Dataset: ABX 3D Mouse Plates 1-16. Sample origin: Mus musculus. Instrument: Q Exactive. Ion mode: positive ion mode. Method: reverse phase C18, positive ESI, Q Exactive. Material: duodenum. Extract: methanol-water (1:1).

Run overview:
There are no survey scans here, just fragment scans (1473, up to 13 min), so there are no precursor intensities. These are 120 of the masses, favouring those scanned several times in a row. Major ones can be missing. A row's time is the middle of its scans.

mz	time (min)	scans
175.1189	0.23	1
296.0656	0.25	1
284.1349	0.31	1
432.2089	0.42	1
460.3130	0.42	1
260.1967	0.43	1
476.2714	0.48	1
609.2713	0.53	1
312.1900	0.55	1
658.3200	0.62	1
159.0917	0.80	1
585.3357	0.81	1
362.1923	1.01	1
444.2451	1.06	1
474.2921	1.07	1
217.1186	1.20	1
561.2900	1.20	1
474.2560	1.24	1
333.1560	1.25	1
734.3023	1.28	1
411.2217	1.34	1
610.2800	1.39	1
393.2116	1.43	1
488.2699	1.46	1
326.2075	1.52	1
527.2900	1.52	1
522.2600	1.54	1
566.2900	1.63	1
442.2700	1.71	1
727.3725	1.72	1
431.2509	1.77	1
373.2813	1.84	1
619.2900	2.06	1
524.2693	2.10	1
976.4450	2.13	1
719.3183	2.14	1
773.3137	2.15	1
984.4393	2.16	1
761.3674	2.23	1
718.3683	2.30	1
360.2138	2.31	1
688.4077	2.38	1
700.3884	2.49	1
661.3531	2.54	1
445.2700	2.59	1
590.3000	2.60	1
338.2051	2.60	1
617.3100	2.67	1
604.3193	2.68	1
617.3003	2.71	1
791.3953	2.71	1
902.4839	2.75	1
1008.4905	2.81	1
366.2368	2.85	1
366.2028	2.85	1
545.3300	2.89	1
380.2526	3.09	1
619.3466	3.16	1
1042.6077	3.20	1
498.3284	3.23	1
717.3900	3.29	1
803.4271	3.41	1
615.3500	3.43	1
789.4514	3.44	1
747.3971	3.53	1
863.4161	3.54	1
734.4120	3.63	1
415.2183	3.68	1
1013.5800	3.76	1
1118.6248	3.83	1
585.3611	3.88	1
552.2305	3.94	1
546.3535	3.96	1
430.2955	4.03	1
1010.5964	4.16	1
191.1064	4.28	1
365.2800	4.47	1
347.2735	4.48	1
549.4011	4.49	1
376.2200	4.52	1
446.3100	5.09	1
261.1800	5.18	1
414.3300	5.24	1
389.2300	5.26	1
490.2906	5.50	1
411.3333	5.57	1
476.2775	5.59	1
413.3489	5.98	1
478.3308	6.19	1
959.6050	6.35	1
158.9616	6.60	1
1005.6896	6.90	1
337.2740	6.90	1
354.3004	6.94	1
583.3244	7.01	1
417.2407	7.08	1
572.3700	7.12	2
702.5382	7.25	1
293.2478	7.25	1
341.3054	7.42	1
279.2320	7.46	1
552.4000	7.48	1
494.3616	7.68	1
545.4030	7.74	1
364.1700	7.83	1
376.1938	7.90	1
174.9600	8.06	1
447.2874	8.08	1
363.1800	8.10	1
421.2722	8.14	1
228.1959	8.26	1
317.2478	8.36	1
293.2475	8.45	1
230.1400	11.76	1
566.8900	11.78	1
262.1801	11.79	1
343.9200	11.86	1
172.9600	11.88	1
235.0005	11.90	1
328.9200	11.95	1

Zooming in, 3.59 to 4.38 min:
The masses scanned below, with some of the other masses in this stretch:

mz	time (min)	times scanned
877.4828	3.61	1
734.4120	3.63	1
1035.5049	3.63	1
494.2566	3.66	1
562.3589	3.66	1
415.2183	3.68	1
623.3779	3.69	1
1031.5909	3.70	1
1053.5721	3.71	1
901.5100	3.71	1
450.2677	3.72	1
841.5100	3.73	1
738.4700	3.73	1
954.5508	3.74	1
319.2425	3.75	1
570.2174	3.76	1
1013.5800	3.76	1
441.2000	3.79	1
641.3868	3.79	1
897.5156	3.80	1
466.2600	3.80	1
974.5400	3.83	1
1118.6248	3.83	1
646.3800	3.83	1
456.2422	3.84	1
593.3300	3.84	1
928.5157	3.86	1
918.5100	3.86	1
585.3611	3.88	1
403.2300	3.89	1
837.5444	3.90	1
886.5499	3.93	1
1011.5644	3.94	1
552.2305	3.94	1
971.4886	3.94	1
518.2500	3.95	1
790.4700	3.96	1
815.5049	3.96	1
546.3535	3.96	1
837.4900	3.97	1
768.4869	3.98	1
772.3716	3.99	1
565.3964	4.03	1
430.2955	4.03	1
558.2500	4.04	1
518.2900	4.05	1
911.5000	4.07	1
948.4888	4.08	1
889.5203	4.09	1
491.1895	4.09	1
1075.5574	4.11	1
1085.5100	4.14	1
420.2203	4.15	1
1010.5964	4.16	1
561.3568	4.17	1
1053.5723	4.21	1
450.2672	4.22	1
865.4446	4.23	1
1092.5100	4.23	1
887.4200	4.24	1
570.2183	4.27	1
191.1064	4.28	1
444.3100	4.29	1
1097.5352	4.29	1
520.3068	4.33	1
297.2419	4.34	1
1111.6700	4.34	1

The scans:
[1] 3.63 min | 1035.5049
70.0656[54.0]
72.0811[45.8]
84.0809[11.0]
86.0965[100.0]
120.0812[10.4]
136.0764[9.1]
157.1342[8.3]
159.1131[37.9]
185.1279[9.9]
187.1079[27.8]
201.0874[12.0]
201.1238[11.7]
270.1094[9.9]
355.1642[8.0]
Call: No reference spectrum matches. No confident formula. Fragments with one fitting formula: 159.1131 C7H15N2O2+, 157.1342 C8H17N2O+, 136.0764 C8H10NO+, 120.0812 C8H10N+, 86.0965 C5H12N+, 84.0809 C5H10N+, 72.0811 C4H10N+, 70.0656 C4H8N+.

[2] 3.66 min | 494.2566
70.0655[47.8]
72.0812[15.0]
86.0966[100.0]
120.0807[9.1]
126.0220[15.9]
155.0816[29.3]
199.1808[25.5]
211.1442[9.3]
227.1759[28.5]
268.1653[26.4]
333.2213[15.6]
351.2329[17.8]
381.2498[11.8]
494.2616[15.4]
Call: Ion formula probably C26H40NO6S+. Confidence 0.84. Class: Steroids and steroid derivatives. A better scan would help confirm this.
Peak assignments: m/z 70.0655 C4H8N+; m/z 72.0812 C4H10N+; m/z 86.0966 C5H12N+; m/z 120.0807 C8H10N+; m/z 126.0220 C2H8NO3S+; m/z 333.2213 C24H29O+; m/z 351.2329 C24H31O2+; m/z 381.2498 C25H35NS+•; m/z 494.2616 precursor

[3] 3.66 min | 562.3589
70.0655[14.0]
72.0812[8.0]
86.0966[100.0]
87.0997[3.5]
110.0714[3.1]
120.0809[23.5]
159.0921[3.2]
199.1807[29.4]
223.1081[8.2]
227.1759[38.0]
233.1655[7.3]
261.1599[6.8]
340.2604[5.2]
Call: Tentatively CCC(C)C(NC(=O)C(CC(C)C)NC(=O)CNC(=O)C(N)CC(C)C)C(=O)NC(Cc1ccccc1)C(=O)O or a related isomer (C29H47N5O6, [M+H]+). Confidence 0.52.
Peak assignments: m/z 70.0655 C4H8N+; m/z 72.0812 C4H10N+; m/z 86.0966 C5H12N+; m/z 120.0809 C8H10N+; m/z 199.1807 C11H23N2O+; m/z 223.1081 C11H15N2O3+; m/z 227.1759 C12H23N2O2+; m/z 233.1655 C14H21N2O+; m/z 261.1599 C15H21N2O2+; m/z 340.2604 C18H34N3O3+

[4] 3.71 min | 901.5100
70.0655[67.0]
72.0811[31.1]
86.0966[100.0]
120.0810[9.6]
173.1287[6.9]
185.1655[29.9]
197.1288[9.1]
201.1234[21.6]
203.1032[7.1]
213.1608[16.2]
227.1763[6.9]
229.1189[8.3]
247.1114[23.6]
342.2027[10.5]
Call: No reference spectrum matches. No confident formula. Fragments with one fitting formula: 173.1287 C8H17N2O2+, 120.0810 C8H10N+, 86.0966 C5H12N+, 72.0811 C4H10N+, 70.0655 C4H8N+.

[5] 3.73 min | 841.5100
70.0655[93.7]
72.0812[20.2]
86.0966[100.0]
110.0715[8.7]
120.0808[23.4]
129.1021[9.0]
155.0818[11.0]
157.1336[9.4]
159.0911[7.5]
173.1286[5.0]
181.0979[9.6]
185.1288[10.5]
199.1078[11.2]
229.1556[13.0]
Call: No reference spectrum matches. No confident formula. Fragments with one fitting formula: 157.1336 C8H17N2O+, 155.0818 C7H11N2O2+, 120.0808 C8H10N+, 110.0715 C5H8N3+, 86.0966 C5H12N+, 72.0812 C4H10N+, 70.0655 C4H8N+.

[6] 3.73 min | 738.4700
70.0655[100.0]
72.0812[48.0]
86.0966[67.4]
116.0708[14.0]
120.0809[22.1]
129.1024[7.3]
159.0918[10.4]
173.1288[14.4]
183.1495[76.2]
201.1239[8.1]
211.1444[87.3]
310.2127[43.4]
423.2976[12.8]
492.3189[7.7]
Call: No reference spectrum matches. Ranked ion formulas (unconfirmed): C42H64N3O8+, score 0.08. Fragments with one fitting formula: 173.1288 C8H17N2O2+, 159.0918 C10H11N2+, 120.0809 C8H10N+, 116.0708 C5H10NO2+, 86.0966 C5H12N+, 72.0812 C4H10N+, 70.0655 C4H8N+.

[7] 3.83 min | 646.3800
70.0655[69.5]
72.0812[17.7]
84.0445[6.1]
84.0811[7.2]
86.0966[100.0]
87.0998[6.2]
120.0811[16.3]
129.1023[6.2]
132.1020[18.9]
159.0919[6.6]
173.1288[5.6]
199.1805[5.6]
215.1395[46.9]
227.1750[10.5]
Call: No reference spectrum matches. No confident formula. Fragments with one fitting formula: 173.1288 C8H17N2O2+, 159.0919 C10H11N2+, 132.1020 C6H14NO2+, 120.0811 C8H10N+, 86.0966 C5H12N+, 84.0811 C5H10N+, 84.0445 C4H6NO+, 72.0812 C4H10N+, 70.0655 C4H8N+.

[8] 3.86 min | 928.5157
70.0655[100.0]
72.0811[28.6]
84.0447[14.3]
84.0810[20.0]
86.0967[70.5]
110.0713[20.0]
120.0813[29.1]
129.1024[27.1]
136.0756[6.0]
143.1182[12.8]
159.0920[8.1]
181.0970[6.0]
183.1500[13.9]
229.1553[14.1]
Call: Ion formula probably C45H70N9O12+. Another ion of the same compound would help confirm this. Confidence 0.61.
Peak assignments: m/z 70.0655 C4H8N+; m/z 72.0811 C4H10N+; m/z 84.0447 C4H6NO+; m/z 84.0810 C5H10N+; m/z 86.0967 C5H12N+; m/z 110.0713 C5H8N3+; m/z 120.0813 C8H10N+; m/z 136.0756 C8H10NO+; m/z 143.1182 C7H15N2O+; m/z 159.0920 C10H11N2+; m/z 181.0970 C9H13N2O2+; m/z 183.1500 C10H19N2O+; m/z 229.1553 C11H21N2O3+

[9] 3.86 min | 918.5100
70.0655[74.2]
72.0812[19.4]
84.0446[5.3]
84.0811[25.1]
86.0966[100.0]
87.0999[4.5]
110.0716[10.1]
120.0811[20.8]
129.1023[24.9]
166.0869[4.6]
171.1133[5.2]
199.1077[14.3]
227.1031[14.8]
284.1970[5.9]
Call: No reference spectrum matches. No confident formula. Fragments with one fitting formula: 171.1133 C8H15N2O2+, 120.0811 C8H10N+, 110.0716 C5H8N3+, 86.0966 C5H12N+, 84.0811 C5H10N+, 84.0446 C4H6NO+, 72.0812 C4H10N+, 70.0655 C4H8N+.

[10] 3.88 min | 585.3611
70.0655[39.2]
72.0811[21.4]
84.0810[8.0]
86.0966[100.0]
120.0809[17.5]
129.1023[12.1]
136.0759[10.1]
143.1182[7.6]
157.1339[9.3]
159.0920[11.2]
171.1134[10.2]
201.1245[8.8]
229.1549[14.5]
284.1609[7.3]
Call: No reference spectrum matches. Ranked ion formulas (unconfirmed): C27H49N6O8+, score 0.45. Fragments with one fitting formula: 171.1134 C8H15N2O2+, 159.0920 C10H11N2+, 157.1339 C8H17N2O+, 143.1182 C7H15N2O+, 136.0759 C8H10NO+, 120.0809 C8H10N+, 86.0966 C5H12N+, 84.0810 C5H10N+, 72.0811 C4H10N+, 70.0655 C4H8N+.

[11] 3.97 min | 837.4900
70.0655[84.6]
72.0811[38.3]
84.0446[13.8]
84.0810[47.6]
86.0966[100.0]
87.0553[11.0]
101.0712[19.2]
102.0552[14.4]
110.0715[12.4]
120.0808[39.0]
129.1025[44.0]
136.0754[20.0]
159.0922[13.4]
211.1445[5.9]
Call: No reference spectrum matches. No confident formula. Fragments with one fitting formula: 159.0922 C10H11N2+, 120.0808 C8H10N+, 110.0715 C5H8N3+, 102.0552 C4H8NO2+, 101.0712 C4H9N2O+, 87.0553 C3H7N2O+, 86.0966 C5H12N+, 84.0810 C5H10N+, 84.0446 C4H6NO+, 72.0811 C4H10N+, 70.0655 C4H8N+.

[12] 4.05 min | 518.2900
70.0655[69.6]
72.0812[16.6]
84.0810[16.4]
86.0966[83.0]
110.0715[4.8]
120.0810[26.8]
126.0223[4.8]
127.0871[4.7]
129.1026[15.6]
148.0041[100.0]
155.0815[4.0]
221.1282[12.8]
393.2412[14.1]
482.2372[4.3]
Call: Ion formula probably C27H45NNaO5S+. Confidence 0.54.
Candidates for C27H45NO5S [M+Na]+, with the chance of each: 0.17 CC(CCC(=O)NCCS(=O)(=O)O)C1CCC2C3CCC4CC(C=O)CCC4(C)C3CCC12C (in silico); 0.83 other
Peak assignments: m/z 70.0655 C4H8N+; m/z 72.0812 C4H10N+; m/z 84.0810 C5H10N+; m/z 86.0966 C5H12N+; m/z 120.0810 C8H10N+; m/z 126.0223 C2H8NO3S+

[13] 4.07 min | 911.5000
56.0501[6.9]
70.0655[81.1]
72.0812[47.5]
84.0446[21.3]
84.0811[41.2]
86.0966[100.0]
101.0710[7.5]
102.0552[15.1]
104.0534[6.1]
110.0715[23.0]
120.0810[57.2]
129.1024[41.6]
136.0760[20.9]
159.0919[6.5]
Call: Tentatively CC(C)CC(N)C(=O)NC(CC(C)C)C(=O)NC(C(=O)NC(C(=O)NC(Cc1ccc(O)cc1)C(=O)N1CCCC1C(=O)NC(Cc1c[nH]c2ccccc12)C(=O)O)C(C)C)C(C)C or a related isomer (C47H68N8O9, [M+Na]+). Another ion of the same compound would help confirm this. Confidence 0.57.
Peak assignments: m/z 56.0501 C3H6N+; m/z 70.0655 C4H8N+; m/z 72.0812 C4H10N+; m/z 84.0446 C4H6NO+; m/z 84.0811 C5H10N+; m/z 86.0966 C5H12N+; m/z 101.0710 C4H9N2O+; m/z 102.0552 C4H8NO2+; m/z 110.0715 C5H8N3+; m/z 120.0810 C8H10N+; m/z 136.0760 C8H10NO+; m/z 159.0919 C10H11N2+

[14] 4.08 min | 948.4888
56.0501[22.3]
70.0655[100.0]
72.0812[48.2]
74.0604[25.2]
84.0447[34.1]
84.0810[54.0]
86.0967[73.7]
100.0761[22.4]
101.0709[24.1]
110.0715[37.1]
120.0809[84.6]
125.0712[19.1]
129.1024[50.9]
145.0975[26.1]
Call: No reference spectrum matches. No confident formula. Fragments with one fitting formula: 145.0975 C6H13N2O2+, 125.0712 C6H9N2O+, 120.0809 C8H10N+, 110.0715 C5H8N3+, 101.0709 C4H9N2O+, 100.0761 C5H10NO+, 86.0967 C5H12N+, 84.0810 C5H10N+, 84.0447 C4H6NO+, 74.0604 C3H8NO+, 72.0812 C4H10N+, 70.0655 C4H8N+, 56.0501 C3H6N+.

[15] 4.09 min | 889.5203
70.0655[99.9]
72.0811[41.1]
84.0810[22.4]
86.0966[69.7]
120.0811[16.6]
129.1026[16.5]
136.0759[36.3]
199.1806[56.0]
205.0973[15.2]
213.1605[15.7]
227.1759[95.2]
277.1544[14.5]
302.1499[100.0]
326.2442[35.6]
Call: Appears at about the same time as scan 13, and the two masses fit one molecule, C47H68N8O9, as [M+Na]+ there and [M+H]+ here. Tentatively CC(C)CC(N)C(=O)NC(CC(C)C)C(=O)NC(C(=O)NC(C(=O)NC(Cc1ccc(O)cc1)C(=O)N1CCCC1C(=O)NC(Cc1c[nH]c2ccccc12)C(=O)O)C(C)C)C(C)C or a related isomer (C47H68N8O9, [M+H]+). Confidence 0.63.
Peak assignments: m/z 70.0655 C4H8N+; m/z 72.0811 C4H10N+; m/z 84.0810 C5H10N+; m/z 86.0966 C5H12N+; m/z 120.0811 C8H10N+; m/z 136.0759 C8H10NO+; m/z 199.1806 C11H23N2O+; m/z 205.0973 C11H13N2O2+; m/z 213.1605 C11H21N2O2+; m/z 227.1759 C12H23N2O2+; m/z 277.1544 C15H21N2O3+; m/z 302.1499 C16H20N3O3+; m/z 326.2442 C17H32N3O3+

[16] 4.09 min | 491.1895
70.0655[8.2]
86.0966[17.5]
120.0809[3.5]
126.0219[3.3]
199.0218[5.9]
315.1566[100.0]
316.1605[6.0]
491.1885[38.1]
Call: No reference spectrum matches. No confident formula. Precursor loses C6H8O6 to 315.1566. Fragments with one fitting formula: 86.0966 C5H12N+, 70.0655 C4H8N+.

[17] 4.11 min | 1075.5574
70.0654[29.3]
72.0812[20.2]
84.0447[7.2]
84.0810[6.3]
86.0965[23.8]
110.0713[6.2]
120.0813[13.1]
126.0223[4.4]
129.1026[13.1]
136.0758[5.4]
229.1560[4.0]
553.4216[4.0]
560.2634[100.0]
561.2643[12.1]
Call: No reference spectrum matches. No confident formula. Fragments with one fitting formula: 136.0758 C8H10NO+, 120.0813 C8H10N+, 110.0713 C5H8N3+, 86.0965 C5H12N+, 84.0810 C5H10N+, 84.0447 C4H6NO+, 72.0812 C4H10N+, 70.0654 C4H8N+.

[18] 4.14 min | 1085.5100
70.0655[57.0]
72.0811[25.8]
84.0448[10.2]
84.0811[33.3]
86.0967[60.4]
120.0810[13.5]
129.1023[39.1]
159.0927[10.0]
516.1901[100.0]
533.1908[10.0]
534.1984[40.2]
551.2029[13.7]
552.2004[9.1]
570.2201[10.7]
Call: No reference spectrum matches. No confident formula. Fragments with one fitting formula: 120.0810 C8H10N+, 86.0967 C5H12N+, 84.0811 C5H10N+, 84.0448 C4H6NO+, 72.0811 C4H10N+, 70.0655 C4H8N+.

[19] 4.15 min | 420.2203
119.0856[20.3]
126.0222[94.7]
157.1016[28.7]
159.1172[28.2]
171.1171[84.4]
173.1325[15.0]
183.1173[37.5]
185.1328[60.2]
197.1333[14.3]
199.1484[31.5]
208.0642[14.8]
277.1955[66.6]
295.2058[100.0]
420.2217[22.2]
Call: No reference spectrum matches. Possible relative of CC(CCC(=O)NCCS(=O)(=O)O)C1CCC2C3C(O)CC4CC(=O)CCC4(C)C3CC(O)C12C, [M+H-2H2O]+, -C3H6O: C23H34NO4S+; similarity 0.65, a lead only. Ranked ion formulas (unconfirmed): C23H34NO4S+, score 0.84; C26H31ClN3+, score 0.13. Top candidate: [M+H]+ of C23H33NO4S. If C23H34NO4S+: assigned product ions: 295.2058 C21H27O+, 277.1955 C21H25+, 208.0642 C7H14NO4S+, 199.1484 C15H19+, 197.1333 C15H17+, 185.1328 C14H17+, 183.1173 C14H15+, 173.1325 C13H17+, 171.1171 C13H15+, 159.1172 C12H15+, 157.1016 C12H13+, 126.0222 C2H8NO3S+, 119.0856 C9H11+.

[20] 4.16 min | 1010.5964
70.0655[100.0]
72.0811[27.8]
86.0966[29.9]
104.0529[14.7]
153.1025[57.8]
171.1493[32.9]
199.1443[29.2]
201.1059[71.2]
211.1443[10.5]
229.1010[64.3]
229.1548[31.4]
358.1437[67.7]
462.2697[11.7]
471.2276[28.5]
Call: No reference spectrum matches. No confident formula. Fragments with one fitting formula: 153.1025 C8H13N2O+, 86.0966 C5H12N+, 72.0811 C4H10N+, 70.0655 C4H8N+.

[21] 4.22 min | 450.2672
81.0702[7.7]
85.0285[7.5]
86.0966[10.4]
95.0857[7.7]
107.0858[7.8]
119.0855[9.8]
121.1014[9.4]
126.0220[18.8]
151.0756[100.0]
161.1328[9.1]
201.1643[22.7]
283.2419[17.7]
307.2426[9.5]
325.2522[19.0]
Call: Tentatively CC(CC(=O)NCCS(=O)(=O)O)C1CCC2C3C(O)CC4CC(O)CCC4(C)C3CCC12C or a related isomer (C25H43NO6S, [M+H-2H2O]+). Confidence 0.58. Class: Steroids and steroid derivatives.
Peak assignments: m/z 81.0702 C6H9+; m/z 85.0285 C4H5O2+; m/z 86.0966 C5H12N+; m/z 95.0857 C7H11+; m/z 107.0858 C8H11+; m/z 119.0855 C9H11+; m/z 121.1014 C9H13+; m/z 126.0220 C2H8NO3S+; m/z 151.0756 C9H11O2+; m/z 161.1328 C12H17+; m/z 201.1643 C15H21+; m/z 283.2419 C21H31+; m/z 307.2426 C23H31+; m/z 325.2522 C23H33O+

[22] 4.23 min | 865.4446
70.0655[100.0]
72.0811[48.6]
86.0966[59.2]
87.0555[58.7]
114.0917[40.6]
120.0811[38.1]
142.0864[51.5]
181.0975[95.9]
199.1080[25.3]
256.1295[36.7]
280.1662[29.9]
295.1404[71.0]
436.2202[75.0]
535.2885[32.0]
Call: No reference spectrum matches. No confident formula. Fragments with one fitting formula: 142.0864 C7H12NO2+, 120.0811 C8H10N+, 114.0917 C6H12NO+, 87.0555 C3H7N2O+, 86.0966 C5H12N+, 72.0811 C4H10N+, 70.0655 C4H8N+.

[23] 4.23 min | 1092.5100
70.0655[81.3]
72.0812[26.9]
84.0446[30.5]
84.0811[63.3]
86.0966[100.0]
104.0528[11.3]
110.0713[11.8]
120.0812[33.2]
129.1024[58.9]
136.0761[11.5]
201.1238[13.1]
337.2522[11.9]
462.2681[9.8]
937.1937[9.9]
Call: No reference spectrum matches. No confident formula. Fragments with one fitting formula: 136.0761 C8H10NO+, 120.0812 C8H10N+, 110.0713 C5H8N3+, 86.0966 C5H12N+, 84.0811 C5H10N+, 84.0446 C4H6NO+, 72.0812 C4H10N+, 70.0655 C4H8N+.

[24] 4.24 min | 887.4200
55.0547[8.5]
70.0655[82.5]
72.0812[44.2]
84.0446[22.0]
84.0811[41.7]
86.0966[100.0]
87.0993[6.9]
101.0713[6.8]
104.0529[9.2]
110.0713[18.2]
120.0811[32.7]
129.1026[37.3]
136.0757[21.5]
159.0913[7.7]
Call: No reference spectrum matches. No confident formula. Fragments with one fitting formula: 159.0913 C10H11N2+, 136.0757 C8H10NO+, 120.0811 C8H10N+, 110.0713 C5H8N3+, 101.0713 C4H9N2O+, 86.0966 C5H12N+, 84.0811 C5H10N+, 84.0446 C4H6NO+, 72.0812 C4H10N+, 70.0655 C4H8N+, 55.0547 C4H7+.

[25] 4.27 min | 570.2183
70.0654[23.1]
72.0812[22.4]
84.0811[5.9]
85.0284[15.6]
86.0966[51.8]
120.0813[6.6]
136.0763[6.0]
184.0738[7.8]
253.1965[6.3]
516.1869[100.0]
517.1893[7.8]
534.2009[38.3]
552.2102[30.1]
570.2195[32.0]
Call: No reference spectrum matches. No confident formula. Precursor loses H2O to 552.2102, 3 H2O to 516.1869. Fragments with one fitting formula: 136.0763 C8H10NO+, 120.0813 C8H10N+, 86.0966 C5H12N+, 85.0284 C4H5O2+, 84.0811 C5H10N+, 72.0812 C4H10N+, 70.0654 C4H8N+.

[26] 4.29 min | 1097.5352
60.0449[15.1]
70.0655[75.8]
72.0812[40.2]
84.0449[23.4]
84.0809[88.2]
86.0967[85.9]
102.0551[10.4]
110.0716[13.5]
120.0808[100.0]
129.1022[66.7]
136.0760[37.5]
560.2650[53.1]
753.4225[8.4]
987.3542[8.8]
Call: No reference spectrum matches. No confident formula. Fragments with one fitting formula: 136.0760 C8H10NO+, 120.0808 C8H10N+, 110.0716 C5H8N3+, 102.0551 C4H8NO2+, 86.0967 C5H12N+, 84.0809 C5H10N+, 84.0449 C4H6NO+, 72.0812 C4H10N+, 70.0655 C4H8N+, 60.0449 C2H6NO+.

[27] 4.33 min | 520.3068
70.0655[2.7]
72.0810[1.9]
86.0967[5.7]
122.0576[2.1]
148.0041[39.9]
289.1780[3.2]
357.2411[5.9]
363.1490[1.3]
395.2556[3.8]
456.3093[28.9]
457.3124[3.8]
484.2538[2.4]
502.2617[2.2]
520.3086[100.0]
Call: Likely formula C27H47NO5S ([M+Na]+, ion C27H47NNaO5S+). Confidence 0.80.
Candidates for C27H47NO5S [M+Na]+, with the chance of each: 0.08 CC1CCC2(C)C(C1)CC(O)C1C2CCC2(C)C(C(C)CCC(=O)NCCS(=O)(=O)O)CCC12; 0.07 CC(CCC(=O)NCCS(=O)(=O)O)C1CCC2C1(C)CCC1C3(C)CCCCC3CC(O)C12C; 0.07 COC1CCC2(C)C(CCC3C2CCC2(C)C(C(C)CCC(=O)NCCS(=O)(=O)O)CCC32)C1 (in silico); 0.04 CC(CCCC(=O)NCCS(=O)(=O)O)C1CCC2C3CCC4CC(O)CCC4(C)C3CCC12C (in silico); 0.04 CC(CC(C)C1CCC2C3CCC4CC(O)CCC4(C)C3CCC12C)C(=O)NCCS(=O)(=O)O; 0.70 other
Peak assignments: m/z 70.0655 C4H8N+; m/z 72.0810 C4H10N+; m/z 86.0967 C5H12N+; m/z 122.0576 C5H9NNaO+; m/z 289.1780 C16H26NaO3+; m/z 357.2411 C21H34NaO3+; m/z 456.3093 C26H43NNaO4+ (loss of CH4OS); m/z 520.3086 precursor

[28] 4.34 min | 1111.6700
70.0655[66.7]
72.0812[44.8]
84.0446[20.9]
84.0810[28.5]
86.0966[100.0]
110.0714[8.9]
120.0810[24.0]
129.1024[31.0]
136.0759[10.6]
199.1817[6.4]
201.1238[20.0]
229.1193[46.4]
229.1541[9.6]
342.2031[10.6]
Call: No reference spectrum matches. No confident formula. Fragments with one fitting formula: 136.0759 C8H10NO+, 120.0810 C8H10N+, 110.0714 C5H8N3+, 86.0966 C5H12N+, 84.0810 C5H10N+, 84.0446 C4H6NO+, 72.0812 C4H10N+, 70.0655 C4H8N+.

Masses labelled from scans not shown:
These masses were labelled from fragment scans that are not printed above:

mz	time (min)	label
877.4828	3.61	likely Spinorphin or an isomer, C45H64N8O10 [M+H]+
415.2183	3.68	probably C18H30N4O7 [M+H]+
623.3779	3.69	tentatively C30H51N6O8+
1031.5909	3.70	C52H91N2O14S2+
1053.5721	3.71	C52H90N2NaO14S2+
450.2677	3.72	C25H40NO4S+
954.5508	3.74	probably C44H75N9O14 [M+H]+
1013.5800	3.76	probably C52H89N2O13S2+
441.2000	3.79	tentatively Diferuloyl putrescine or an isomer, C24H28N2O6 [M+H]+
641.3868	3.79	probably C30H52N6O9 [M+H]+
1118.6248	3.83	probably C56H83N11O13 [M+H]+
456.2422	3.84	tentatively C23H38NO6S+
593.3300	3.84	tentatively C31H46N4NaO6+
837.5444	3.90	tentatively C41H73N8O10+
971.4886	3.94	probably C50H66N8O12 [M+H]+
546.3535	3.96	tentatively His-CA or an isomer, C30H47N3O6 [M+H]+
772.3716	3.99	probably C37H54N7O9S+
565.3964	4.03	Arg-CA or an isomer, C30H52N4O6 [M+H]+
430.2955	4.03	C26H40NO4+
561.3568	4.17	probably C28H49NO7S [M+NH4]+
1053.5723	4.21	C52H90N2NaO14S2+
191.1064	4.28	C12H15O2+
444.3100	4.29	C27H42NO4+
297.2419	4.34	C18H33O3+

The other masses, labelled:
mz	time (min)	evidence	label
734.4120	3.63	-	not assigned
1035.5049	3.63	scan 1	not assigned
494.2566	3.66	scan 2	tentatively C26H40NO6S+
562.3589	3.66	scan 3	tentatively CCC(C)C(NC(=O)C(CC(C)C)NC(=O)CNC(=O)C(N)CC(C)C)C(=O)NC(Cc1ccccc1)C(=O)O or an isomer, C29H47N5O6 [M+H]+
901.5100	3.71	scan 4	not assigned
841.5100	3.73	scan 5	not assigned
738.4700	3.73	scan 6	not assigned
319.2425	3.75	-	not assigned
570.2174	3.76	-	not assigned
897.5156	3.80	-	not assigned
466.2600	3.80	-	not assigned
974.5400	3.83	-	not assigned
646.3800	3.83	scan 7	not assigned
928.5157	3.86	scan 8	tentatively C45H70N9O12+
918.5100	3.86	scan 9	not assigned
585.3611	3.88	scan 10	not assigned
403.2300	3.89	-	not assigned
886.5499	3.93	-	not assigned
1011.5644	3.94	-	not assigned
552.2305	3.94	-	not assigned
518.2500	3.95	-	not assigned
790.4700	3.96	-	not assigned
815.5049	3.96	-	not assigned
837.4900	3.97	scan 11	not assigned
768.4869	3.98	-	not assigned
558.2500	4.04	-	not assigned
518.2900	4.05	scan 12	tentatively C27H45NNaO5S+
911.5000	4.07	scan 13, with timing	probably [M+Na]+ of the molecule that gives 889.5203 (C47H68N8O9)
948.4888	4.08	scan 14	not assigned
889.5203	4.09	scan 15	tentatively CC(C)CC(N)C(=O)NC(CC(C)C)C(=O)NC(C(=O)NC(C(=O)NC(Cc1ccc(O)cc1)C(=O)N1CCCC1C(=O)NC(Cc1c[nH]c2ccccc12)C(=O)O)C(C)C)C(C)C or an isomer, C47H68N8O9 [M+H]+
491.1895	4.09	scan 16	not assigned
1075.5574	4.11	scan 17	not assigned
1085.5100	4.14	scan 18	not assigned
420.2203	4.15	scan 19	not assigned
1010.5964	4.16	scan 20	not assigned
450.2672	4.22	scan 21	tentatively CC(CC(=O)NCCS(=O)(=O)O)C1CCC2C3C(O)CC4CC(O)CCC4(C)C3CCC12C or an isomer, C25H43NO6S [M+H-2H2O]+
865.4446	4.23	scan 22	not assigned
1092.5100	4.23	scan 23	not assigned
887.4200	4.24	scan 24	not assigned
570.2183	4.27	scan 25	not assigned
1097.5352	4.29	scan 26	not assigned
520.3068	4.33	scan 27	probably C27H47NO5S [M+Na]+
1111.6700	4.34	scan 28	not assigned

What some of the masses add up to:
- At 4.09 min, 2 masses probably come from one molecule, tentatively CC(C)CC(N)C(=O)NC(CC(C)C)C(=O)NC(C(=O)NC(C(=O)NC(Cc1ccc(O)cc1)C(=O)N1CCCC1C(=O)NC(Cc1c[nH]c2ccccc12)C(=O)O)C(C)C)C(C)C or an isomer (C47H68N8O9): 889.5203 [M+H]+ and 911.5000 [M+Na]+.